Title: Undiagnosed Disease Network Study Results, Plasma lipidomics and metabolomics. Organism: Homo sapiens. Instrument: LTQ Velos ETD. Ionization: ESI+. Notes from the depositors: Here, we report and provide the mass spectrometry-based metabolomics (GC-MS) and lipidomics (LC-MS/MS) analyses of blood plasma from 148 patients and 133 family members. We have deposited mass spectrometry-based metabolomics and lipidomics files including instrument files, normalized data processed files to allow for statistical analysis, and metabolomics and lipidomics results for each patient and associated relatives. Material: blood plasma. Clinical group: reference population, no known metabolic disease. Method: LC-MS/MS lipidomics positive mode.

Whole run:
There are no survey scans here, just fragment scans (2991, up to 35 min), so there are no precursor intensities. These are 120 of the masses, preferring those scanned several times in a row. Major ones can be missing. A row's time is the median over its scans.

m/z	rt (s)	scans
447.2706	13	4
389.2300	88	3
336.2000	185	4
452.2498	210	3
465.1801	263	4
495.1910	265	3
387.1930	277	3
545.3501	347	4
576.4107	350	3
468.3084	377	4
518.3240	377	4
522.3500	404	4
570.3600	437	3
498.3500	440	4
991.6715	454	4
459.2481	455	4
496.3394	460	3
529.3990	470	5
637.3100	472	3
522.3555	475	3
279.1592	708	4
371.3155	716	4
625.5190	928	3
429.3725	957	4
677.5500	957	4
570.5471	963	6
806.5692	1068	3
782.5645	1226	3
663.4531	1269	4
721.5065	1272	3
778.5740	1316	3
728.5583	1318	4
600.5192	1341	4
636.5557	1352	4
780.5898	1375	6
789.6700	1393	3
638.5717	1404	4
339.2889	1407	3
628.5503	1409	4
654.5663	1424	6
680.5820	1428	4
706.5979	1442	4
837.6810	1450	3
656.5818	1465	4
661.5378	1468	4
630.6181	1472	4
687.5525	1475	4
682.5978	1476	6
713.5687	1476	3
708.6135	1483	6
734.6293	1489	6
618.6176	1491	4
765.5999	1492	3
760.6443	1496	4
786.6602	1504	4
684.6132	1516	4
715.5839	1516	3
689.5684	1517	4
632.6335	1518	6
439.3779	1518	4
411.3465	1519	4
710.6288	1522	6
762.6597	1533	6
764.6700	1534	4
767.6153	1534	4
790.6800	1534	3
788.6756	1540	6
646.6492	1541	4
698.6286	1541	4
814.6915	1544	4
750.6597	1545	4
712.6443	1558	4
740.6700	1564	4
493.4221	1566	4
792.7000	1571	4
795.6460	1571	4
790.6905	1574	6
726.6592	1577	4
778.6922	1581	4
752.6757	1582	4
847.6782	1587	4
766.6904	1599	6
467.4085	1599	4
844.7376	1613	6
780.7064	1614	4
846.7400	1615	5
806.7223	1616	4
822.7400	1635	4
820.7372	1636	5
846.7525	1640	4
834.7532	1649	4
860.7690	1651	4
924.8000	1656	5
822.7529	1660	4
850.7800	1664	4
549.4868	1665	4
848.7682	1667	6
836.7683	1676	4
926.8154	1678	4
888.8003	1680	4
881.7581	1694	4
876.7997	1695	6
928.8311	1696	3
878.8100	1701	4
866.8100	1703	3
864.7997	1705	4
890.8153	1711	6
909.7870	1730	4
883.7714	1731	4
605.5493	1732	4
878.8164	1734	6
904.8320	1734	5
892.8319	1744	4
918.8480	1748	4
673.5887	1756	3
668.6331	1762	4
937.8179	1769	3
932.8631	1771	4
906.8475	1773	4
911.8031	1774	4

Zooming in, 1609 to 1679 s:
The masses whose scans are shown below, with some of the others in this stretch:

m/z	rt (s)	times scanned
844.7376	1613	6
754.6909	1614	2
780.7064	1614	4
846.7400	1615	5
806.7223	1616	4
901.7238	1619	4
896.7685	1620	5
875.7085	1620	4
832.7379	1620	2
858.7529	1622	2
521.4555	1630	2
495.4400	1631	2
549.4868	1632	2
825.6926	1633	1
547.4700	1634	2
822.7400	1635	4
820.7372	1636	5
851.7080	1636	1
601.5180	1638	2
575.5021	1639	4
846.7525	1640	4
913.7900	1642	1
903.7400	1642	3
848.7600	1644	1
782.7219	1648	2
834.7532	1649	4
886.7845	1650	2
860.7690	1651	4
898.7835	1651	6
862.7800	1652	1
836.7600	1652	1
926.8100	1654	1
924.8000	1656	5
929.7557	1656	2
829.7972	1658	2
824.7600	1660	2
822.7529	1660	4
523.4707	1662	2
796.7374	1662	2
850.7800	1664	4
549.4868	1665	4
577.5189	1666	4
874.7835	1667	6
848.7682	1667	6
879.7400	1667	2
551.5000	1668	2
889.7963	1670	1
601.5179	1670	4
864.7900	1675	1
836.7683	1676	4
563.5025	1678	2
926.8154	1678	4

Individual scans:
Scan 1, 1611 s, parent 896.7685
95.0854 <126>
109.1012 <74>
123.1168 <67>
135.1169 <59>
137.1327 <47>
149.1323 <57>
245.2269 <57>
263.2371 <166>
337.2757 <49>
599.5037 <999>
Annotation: triacylglycerol; TG 54:6; C57H98O6; [M+NH4]+.
Peak assignments:
- 599.5037 C39H67O4+
- 263.2371 C18H31O+
- 245.2269 C18H29+
- 149.1323 C11H17+
- 137.1327 C10H17+
- 135.1169 C10H15+
- 123.1168 C9H15+
- 109.1012 C8H13+
- 95.0854 C7H11+

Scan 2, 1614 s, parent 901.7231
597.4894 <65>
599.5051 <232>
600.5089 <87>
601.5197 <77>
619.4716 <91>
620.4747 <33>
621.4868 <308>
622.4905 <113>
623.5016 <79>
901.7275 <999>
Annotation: Comes out with scan 1, and the two masses fit one molecule, C57H98O6, as [M+NH4]+ there and [M+Na]+ here. That would make the ion C57H98NaO6+.
Peak assignments:
- 901.7275 C57H98NaO6+ (precursor)
- 601.5197 C39H69O4+
- 599.5051 C39H67O4+
- 597.4894 C39H65O4+

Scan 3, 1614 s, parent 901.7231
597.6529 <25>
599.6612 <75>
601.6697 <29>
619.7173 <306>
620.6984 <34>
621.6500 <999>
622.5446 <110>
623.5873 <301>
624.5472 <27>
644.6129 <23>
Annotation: Comes out with scan 1, and the two masses fit one molecule, C57H98O6, as [M+NH4]+ there and [M+Na]+ here. So this ion is probably C57H98NaO6+.

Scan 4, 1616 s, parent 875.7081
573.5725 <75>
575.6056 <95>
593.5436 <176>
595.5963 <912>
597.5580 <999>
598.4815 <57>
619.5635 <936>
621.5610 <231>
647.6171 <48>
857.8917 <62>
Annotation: Likely formula C55H96O6 ([M+Na]+, ion C55H96NaO6+). (p = 0.91). Likely class: Glycerolipids. A better scan would help confirm this.
Peak assignments:
- 597.5580 C39H74NaO2+

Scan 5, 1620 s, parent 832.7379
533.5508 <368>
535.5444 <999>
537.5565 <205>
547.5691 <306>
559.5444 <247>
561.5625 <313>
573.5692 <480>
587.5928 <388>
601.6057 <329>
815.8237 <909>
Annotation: Best ion formula, uncertain: C52H98NO6+.

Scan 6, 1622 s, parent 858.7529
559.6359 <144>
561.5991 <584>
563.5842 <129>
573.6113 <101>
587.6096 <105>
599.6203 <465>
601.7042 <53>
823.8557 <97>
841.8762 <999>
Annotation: Ion formula C54H100NO6+; adduct and structure open. A better scan would help confirm this.

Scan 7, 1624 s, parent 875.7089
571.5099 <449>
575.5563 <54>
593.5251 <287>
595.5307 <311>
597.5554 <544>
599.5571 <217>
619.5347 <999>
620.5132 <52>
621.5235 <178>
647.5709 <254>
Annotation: Ion formula C55H96NaO6+; adduct and structure open. A better scan would help confirm this.

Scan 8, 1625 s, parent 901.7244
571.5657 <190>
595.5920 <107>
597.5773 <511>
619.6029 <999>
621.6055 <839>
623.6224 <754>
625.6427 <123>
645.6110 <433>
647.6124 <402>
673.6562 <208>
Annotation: This mass peaks at the same time as that of scan 1, and together they fit one molecule, C57H98O6, as [M+NH4]+ there and [M+Na]+ here. So this ion is probably C57H98NaO6+.

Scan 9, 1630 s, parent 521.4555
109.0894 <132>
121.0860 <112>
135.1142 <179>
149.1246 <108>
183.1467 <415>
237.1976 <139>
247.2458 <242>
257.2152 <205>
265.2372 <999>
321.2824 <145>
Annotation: Best ion formula, uncertain: C33H61O4+. Much of the strong signal is not assigned to this ion.

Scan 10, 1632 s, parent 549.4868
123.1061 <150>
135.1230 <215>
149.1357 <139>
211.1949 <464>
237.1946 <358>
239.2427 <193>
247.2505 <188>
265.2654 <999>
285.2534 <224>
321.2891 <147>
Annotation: Best ion formula, uncertain: C35H65O4+. Much of the strong signal is not assigned to this ion.

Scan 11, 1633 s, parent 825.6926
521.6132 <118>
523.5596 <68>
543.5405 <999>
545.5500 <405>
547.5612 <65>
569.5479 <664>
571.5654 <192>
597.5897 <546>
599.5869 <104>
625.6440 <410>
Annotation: Ion formula C51H94NaO6+; adduct and structure open. A better scan would help confirm this.

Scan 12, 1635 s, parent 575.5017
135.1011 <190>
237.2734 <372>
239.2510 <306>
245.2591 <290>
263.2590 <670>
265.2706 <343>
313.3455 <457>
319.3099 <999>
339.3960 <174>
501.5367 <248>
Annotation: Ion formula C37H67O4+; adduct and structure open. A better scan would help confirm this. Much of the strong signal is not assigned to this ion.

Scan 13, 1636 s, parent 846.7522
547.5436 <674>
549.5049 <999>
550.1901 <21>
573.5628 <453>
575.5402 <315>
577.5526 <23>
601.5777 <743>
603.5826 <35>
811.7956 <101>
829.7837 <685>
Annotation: Ion formula C53H100NO6+; adduct and structure open. (p = 0.98). Likely class: Glycerolipids. A better scan would help confirm this.
Peak assignments:
- 601.5777 C37H77O5+
- 575.5402 C38H71O3+
- 573.5628 C39H73O2+
- 547.5436 C37H71O2+

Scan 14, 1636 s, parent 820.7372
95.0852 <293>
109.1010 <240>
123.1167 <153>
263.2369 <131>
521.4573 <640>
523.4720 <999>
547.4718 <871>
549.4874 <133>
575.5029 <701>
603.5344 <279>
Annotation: Level 3: TG 48:2 | C51H94O6 | [M+NH4]+.
Peak assignments:
- 603.5344 C39H71O4+
- 575.5029 C37H67O4+
- 549.4874 C35H65O4+
- 547.4718 C35H63O4+
- 523.4720 C33H63O4+
- 521.4573 C33H61O4+
- 263.2369 C18H31O+
- 123.1167 C9H15+
- 109.1010 C8H13+
- 95.0852 C7H11+

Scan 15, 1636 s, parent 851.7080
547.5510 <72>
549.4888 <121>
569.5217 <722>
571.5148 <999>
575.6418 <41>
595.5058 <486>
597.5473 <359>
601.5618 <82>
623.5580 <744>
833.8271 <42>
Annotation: Best ion formula, uncertain: C53H96NaO6+. A better scan would help confirm this.

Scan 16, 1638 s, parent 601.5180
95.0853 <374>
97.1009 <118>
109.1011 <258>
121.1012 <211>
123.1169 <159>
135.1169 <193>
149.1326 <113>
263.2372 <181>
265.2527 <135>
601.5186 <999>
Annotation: Best ion formula, uncertain: C39H69O4+. (p = 0.85).
Peak assignments:
- 601.5186 C39H69O4+ (precursor)
- 265.2527 C18H33O+
- 263.2372 C18H31O+
- 149.1326 C11H17+
- 135.1169 C10H15+
- 123.1169 C9H15+
- 121.1012 C9H13+
- 109.1011 C8H13+
- 97.1009 C7H13+
- 95.0853 C7H11+

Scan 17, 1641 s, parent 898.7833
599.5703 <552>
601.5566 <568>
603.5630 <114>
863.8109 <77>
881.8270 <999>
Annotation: Ion formula C57H104NO6+; adduct and structure open. A better scan would help confirm this.

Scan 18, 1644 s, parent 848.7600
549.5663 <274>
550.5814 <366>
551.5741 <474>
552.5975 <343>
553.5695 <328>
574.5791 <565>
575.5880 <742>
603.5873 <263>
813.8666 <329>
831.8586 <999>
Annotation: Best ion formula, uncertain: C53H100NO6+. The selected precursor is its M+2 isotope peak.

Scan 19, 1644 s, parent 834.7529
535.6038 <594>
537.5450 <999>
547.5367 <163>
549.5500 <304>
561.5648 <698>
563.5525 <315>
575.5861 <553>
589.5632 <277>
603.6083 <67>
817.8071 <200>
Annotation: Best ion formula, uncertain: C52H100NO6+.

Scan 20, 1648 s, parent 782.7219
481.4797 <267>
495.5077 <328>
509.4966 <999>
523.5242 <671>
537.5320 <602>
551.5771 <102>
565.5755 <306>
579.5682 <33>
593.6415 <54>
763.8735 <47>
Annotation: Best ion formula, uncertain: C48H96NO6+.

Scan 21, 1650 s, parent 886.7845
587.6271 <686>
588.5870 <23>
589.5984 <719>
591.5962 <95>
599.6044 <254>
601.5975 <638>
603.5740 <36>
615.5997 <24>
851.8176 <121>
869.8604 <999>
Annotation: Ion formula C56H104NO6+; adduct and structure open. A better scan would help confirm this. Much of the strong signal is not assigned to this ion.

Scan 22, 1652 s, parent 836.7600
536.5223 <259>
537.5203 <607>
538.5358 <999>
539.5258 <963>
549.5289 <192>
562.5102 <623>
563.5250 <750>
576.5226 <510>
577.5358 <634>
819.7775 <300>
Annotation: Best ion formula, uncertain: C52H100NO6+. The selected precursor is its M+2 isotope peak.

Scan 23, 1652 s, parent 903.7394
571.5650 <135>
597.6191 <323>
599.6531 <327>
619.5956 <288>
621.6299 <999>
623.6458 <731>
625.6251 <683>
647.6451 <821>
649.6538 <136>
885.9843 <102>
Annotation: Likely formula C57H100O6 ([M+Na]+, ion C57H100NaO6+). (p = 0.90). Likely class: Glycerolipids. A better scan would help confirm this.
Peak assignments:
- 625.6251 C42H82NaO+
- 597.6191 C39H81O3+
- 571.5650 C36H75O4+

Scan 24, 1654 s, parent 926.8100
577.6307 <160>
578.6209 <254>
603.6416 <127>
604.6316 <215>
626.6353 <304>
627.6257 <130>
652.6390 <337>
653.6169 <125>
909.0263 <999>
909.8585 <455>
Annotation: Best ion formula, uncertain: C59H106NO6+. The selected precursor is its M+2 isotope peak.

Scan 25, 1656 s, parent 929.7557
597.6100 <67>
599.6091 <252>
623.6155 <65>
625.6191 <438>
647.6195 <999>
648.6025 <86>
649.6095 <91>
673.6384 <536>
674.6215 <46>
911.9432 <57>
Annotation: Ion formula C59H102NaO6+; adduct and structure open. A better scan would help confirm this.

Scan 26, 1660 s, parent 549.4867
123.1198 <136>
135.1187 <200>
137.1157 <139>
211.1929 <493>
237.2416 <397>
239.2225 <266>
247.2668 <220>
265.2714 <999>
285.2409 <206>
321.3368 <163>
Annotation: Best ion formula, uncertain: C35H65O4+. Much of the strong signal is not assigned to this ion.

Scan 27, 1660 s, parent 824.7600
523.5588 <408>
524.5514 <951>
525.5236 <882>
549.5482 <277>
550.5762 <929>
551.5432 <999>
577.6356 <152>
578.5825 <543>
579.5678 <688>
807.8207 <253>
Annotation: Best ion formula, uncertain: C51H100NO6+. The selected precursor is its M+2 isotope peak.

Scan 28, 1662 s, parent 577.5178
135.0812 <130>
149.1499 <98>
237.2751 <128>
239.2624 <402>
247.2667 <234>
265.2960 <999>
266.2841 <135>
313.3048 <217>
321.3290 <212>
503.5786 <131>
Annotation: Ion formula C37H69O4+; adduct and structure open. A better scan would help confirm this.

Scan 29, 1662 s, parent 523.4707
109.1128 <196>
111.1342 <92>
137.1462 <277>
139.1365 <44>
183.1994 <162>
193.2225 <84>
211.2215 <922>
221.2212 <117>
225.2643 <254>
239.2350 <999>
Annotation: Ion formula C33H63O4+; adduct and structure open. A better scan would help confirm this.

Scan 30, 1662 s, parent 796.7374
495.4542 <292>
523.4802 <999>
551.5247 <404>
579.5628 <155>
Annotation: Best ion formula, uncertain: C49H98NO6+.

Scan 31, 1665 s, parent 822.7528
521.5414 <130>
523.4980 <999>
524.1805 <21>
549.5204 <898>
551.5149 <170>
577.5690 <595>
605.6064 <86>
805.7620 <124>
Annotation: Ion formula C51H100NO6+; adduct and structure open. A better scan would help confirm this.

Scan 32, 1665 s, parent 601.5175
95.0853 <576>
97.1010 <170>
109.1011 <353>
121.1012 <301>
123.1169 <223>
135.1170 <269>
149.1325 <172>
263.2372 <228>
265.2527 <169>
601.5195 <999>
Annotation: Likely formula C39H70O5 ([M+H-H2O]+, ion C39H69O4+). (p = 0.85).
Peak assignments:
- 601.5195 C39H69O4+ (precursor)
- 265.2527 C18H33O+
- 263.2372 C18H31O+
- 149.1325 C11H17+
- 135.1170 C10H15+
- 123.1169 C9H15+
- 121.1012 C9H13+
- 109.1011 C8H13+
- 97.1010 C7H13+
- 95.0853 C7H11+

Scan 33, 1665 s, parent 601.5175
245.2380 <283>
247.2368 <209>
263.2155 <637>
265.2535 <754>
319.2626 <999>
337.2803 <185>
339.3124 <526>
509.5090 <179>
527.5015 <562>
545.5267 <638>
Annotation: Best ion formula, uncertain: C39H69O4+.

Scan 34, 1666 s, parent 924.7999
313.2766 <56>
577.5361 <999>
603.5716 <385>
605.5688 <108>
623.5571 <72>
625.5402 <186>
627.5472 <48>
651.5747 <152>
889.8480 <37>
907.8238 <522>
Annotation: Best ion formula, uncertain: C59H106NO6+.
Peak assignments:
- 625.5402 C38H73O6+
- 603.5716 C40H75O3+
- 577.5361 C41H69O+

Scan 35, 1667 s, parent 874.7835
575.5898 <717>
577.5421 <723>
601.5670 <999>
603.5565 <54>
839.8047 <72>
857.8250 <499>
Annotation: Ion formula C55H104NO6+; adduct and structure open. A better scan would help confirm this.

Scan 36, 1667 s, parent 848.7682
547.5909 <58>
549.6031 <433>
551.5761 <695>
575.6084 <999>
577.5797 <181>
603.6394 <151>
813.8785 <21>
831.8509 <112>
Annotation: Best ion formula, uncertain: C53H102NO6+. A better scan would help confirm this.

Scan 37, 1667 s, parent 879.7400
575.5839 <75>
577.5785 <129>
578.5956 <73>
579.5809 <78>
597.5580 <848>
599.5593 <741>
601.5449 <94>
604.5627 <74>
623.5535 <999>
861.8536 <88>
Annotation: Ion formula C55H100NaO6+; adduct and structure open. (p = 0.97). Likely class: Glycerolipids. A better scan would help confirm this.
Peak assignments:
- 599.5593 C37H75O5+
- 597.5580 C39H74NaO2+

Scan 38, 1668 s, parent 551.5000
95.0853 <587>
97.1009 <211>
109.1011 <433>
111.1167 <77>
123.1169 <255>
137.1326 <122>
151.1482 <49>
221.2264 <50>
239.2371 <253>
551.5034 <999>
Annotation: Small ions: 151.1482 C11H19+, 137.1326 C10H17+, 123.1169 C9H15+, 111.1167 C8H15+, 109.1011 C8H13+, 97.1009 C7H13+, 95.0853 C7H11+. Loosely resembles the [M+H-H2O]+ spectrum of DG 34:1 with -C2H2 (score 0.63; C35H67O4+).

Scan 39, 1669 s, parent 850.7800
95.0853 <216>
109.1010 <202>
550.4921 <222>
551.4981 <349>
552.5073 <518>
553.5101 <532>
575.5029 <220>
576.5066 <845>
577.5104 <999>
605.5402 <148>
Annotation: Best ion formula, uncertain: C53H102NO6+. The selected precursor is its M+2 isotope peak.

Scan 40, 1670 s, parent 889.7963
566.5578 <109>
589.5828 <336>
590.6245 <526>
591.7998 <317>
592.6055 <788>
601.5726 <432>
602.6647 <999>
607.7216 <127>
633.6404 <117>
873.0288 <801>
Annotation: Best ion formula, uncertain: C55H105N2O6+. This ion alone may not settle the call.

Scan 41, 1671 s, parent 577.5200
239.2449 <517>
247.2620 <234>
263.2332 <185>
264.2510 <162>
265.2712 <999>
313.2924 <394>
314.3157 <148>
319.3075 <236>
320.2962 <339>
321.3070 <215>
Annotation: Ion formula C37H69O4+; adduct and structure open. A better scan would help confirm this. Much of the strong signal is not assigned to this ion.

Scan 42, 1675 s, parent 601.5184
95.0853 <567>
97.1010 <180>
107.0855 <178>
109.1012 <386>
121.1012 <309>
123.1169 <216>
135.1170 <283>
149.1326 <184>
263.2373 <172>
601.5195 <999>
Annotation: Best ion formula, uncertain: C39H69O4+. (p = 0.85).
Peak assignments:
- 601.5195 C39H69O4+ (precursor)
- 263.2373 C18H31O+
- 149.1326 C11H17+
- 135.1170 C10H15+
- 123.1169 C9H15+
- 121.1012 C9H13+
- 109.1012 C8H13+
- 107.0855 C8H11+
- 97.1010 C7H13+
- 95.0853 C7H11+

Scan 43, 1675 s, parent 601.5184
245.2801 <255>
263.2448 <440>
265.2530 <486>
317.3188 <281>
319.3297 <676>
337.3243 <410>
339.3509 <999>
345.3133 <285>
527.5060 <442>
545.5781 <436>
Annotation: Best ion formula, uncertain: C39H69O4+. A better scan would help confirm this. Much of the strong signal is not assigned to this ion.

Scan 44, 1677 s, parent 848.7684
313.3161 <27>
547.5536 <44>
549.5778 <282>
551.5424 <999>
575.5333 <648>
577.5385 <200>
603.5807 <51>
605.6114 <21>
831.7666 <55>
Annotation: Ion formula C53H102NO6+; adduct and structure open. A better scan would help confirm this.

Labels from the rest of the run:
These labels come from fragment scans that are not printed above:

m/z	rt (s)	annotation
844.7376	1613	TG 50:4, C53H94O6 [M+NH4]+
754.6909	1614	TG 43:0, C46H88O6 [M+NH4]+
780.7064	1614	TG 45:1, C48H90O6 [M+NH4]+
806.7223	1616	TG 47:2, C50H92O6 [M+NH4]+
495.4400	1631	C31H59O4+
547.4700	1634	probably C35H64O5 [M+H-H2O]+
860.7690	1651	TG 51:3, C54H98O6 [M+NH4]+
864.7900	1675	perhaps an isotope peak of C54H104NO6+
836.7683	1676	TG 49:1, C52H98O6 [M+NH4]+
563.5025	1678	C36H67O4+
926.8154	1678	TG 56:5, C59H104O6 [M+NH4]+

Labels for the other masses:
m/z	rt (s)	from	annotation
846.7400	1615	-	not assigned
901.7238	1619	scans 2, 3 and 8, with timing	probably [M+Na]+ of the molecule that gives 896.7685 (TG 54:6)
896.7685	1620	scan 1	TG 54:6, C57H98O6 [M+NH4]+
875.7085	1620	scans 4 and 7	probably C55H96O6 [M+Na]+
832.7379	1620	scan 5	tentatively C52H98NO6+
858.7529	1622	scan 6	probably C54H100NO6+
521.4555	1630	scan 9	tentatively C33H61O4+ (the spectrum may be mixed)
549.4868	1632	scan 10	tentatively C35H65O4+ (the spectrum may be mixed)
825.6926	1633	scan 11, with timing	probably [M+Na]+ of the molecule that gives 820.7372 (TG 48:2)
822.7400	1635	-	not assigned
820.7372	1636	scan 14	TG 48:2, C51H94O6 [M+NH4]+
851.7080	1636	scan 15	tentatively C53H96NaO6+
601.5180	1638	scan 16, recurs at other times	tentatively C39H69O4+ (perhaps background, or a peak's tail)
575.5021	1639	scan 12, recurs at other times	probably C37H67O4+ (the spectrum may be mixed) (perhaps background, or a peak's tail)
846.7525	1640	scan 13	probably C53H100NO6+
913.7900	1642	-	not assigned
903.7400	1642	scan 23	probably C57H100O6 [M+Na]+
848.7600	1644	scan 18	perhaps an isotope peak of C53H100NO6+
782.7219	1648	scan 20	tentatively C48H96NO6+
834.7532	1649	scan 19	tentatively C52H100NO6+
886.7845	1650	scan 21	probably C56H104NO6+ (the spectrum may be mixed)
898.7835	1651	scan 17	probably C57H104NO6+
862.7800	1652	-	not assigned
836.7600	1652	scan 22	perhaps an isotope peak of C52H100NO6+
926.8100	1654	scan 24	perhaps an isotope peak of C59H106NO6+
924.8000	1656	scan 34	tentatively C59H106NO6+
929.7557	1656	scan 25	probably C59H102NaO6+
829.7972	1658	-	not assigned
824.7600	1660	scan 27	perhaps an isotope peak of C51H100NO6+
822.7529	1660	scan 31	probably C51H100NO6+
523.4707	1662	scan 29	probably C33H63O4+
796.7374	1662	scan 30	tentatively C49H98NO6+
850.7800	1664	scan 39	perhaps an isotope peak of C53H102NO6+
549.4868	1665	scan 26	tentatively C35H65O4+ (the spectrum may be mixed)
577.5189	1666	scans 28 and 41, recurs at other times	probably C37H69O4+ (perhaps background, or a peak's tail)
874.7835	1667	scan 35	probably C55H104NO6+
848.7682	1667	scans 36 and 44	tentatively C53H102NO6+
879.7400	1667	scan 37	probably C55H100NaO6+
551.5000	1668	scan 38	not assigned
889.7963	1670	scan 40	tentatively C55H105N2O6+
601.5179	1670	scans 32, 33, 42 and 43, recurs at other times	probably C39H70O5 [M+H-H2O]+ (perhaps background, or a peak's tail)

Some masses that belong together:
- At 1620 s, 2 masses probably come from one molecule, TG 54:6 (C57H98O6): 896.7685 [M+NH4]+ and 901.7238 [M+Na]+.
- At 1636 s, 2 masses probably come from one molecule, TG 48:2 (C51H94O6): 820.7372 [M+NH4]+ and 825.6926 [M+Na]+.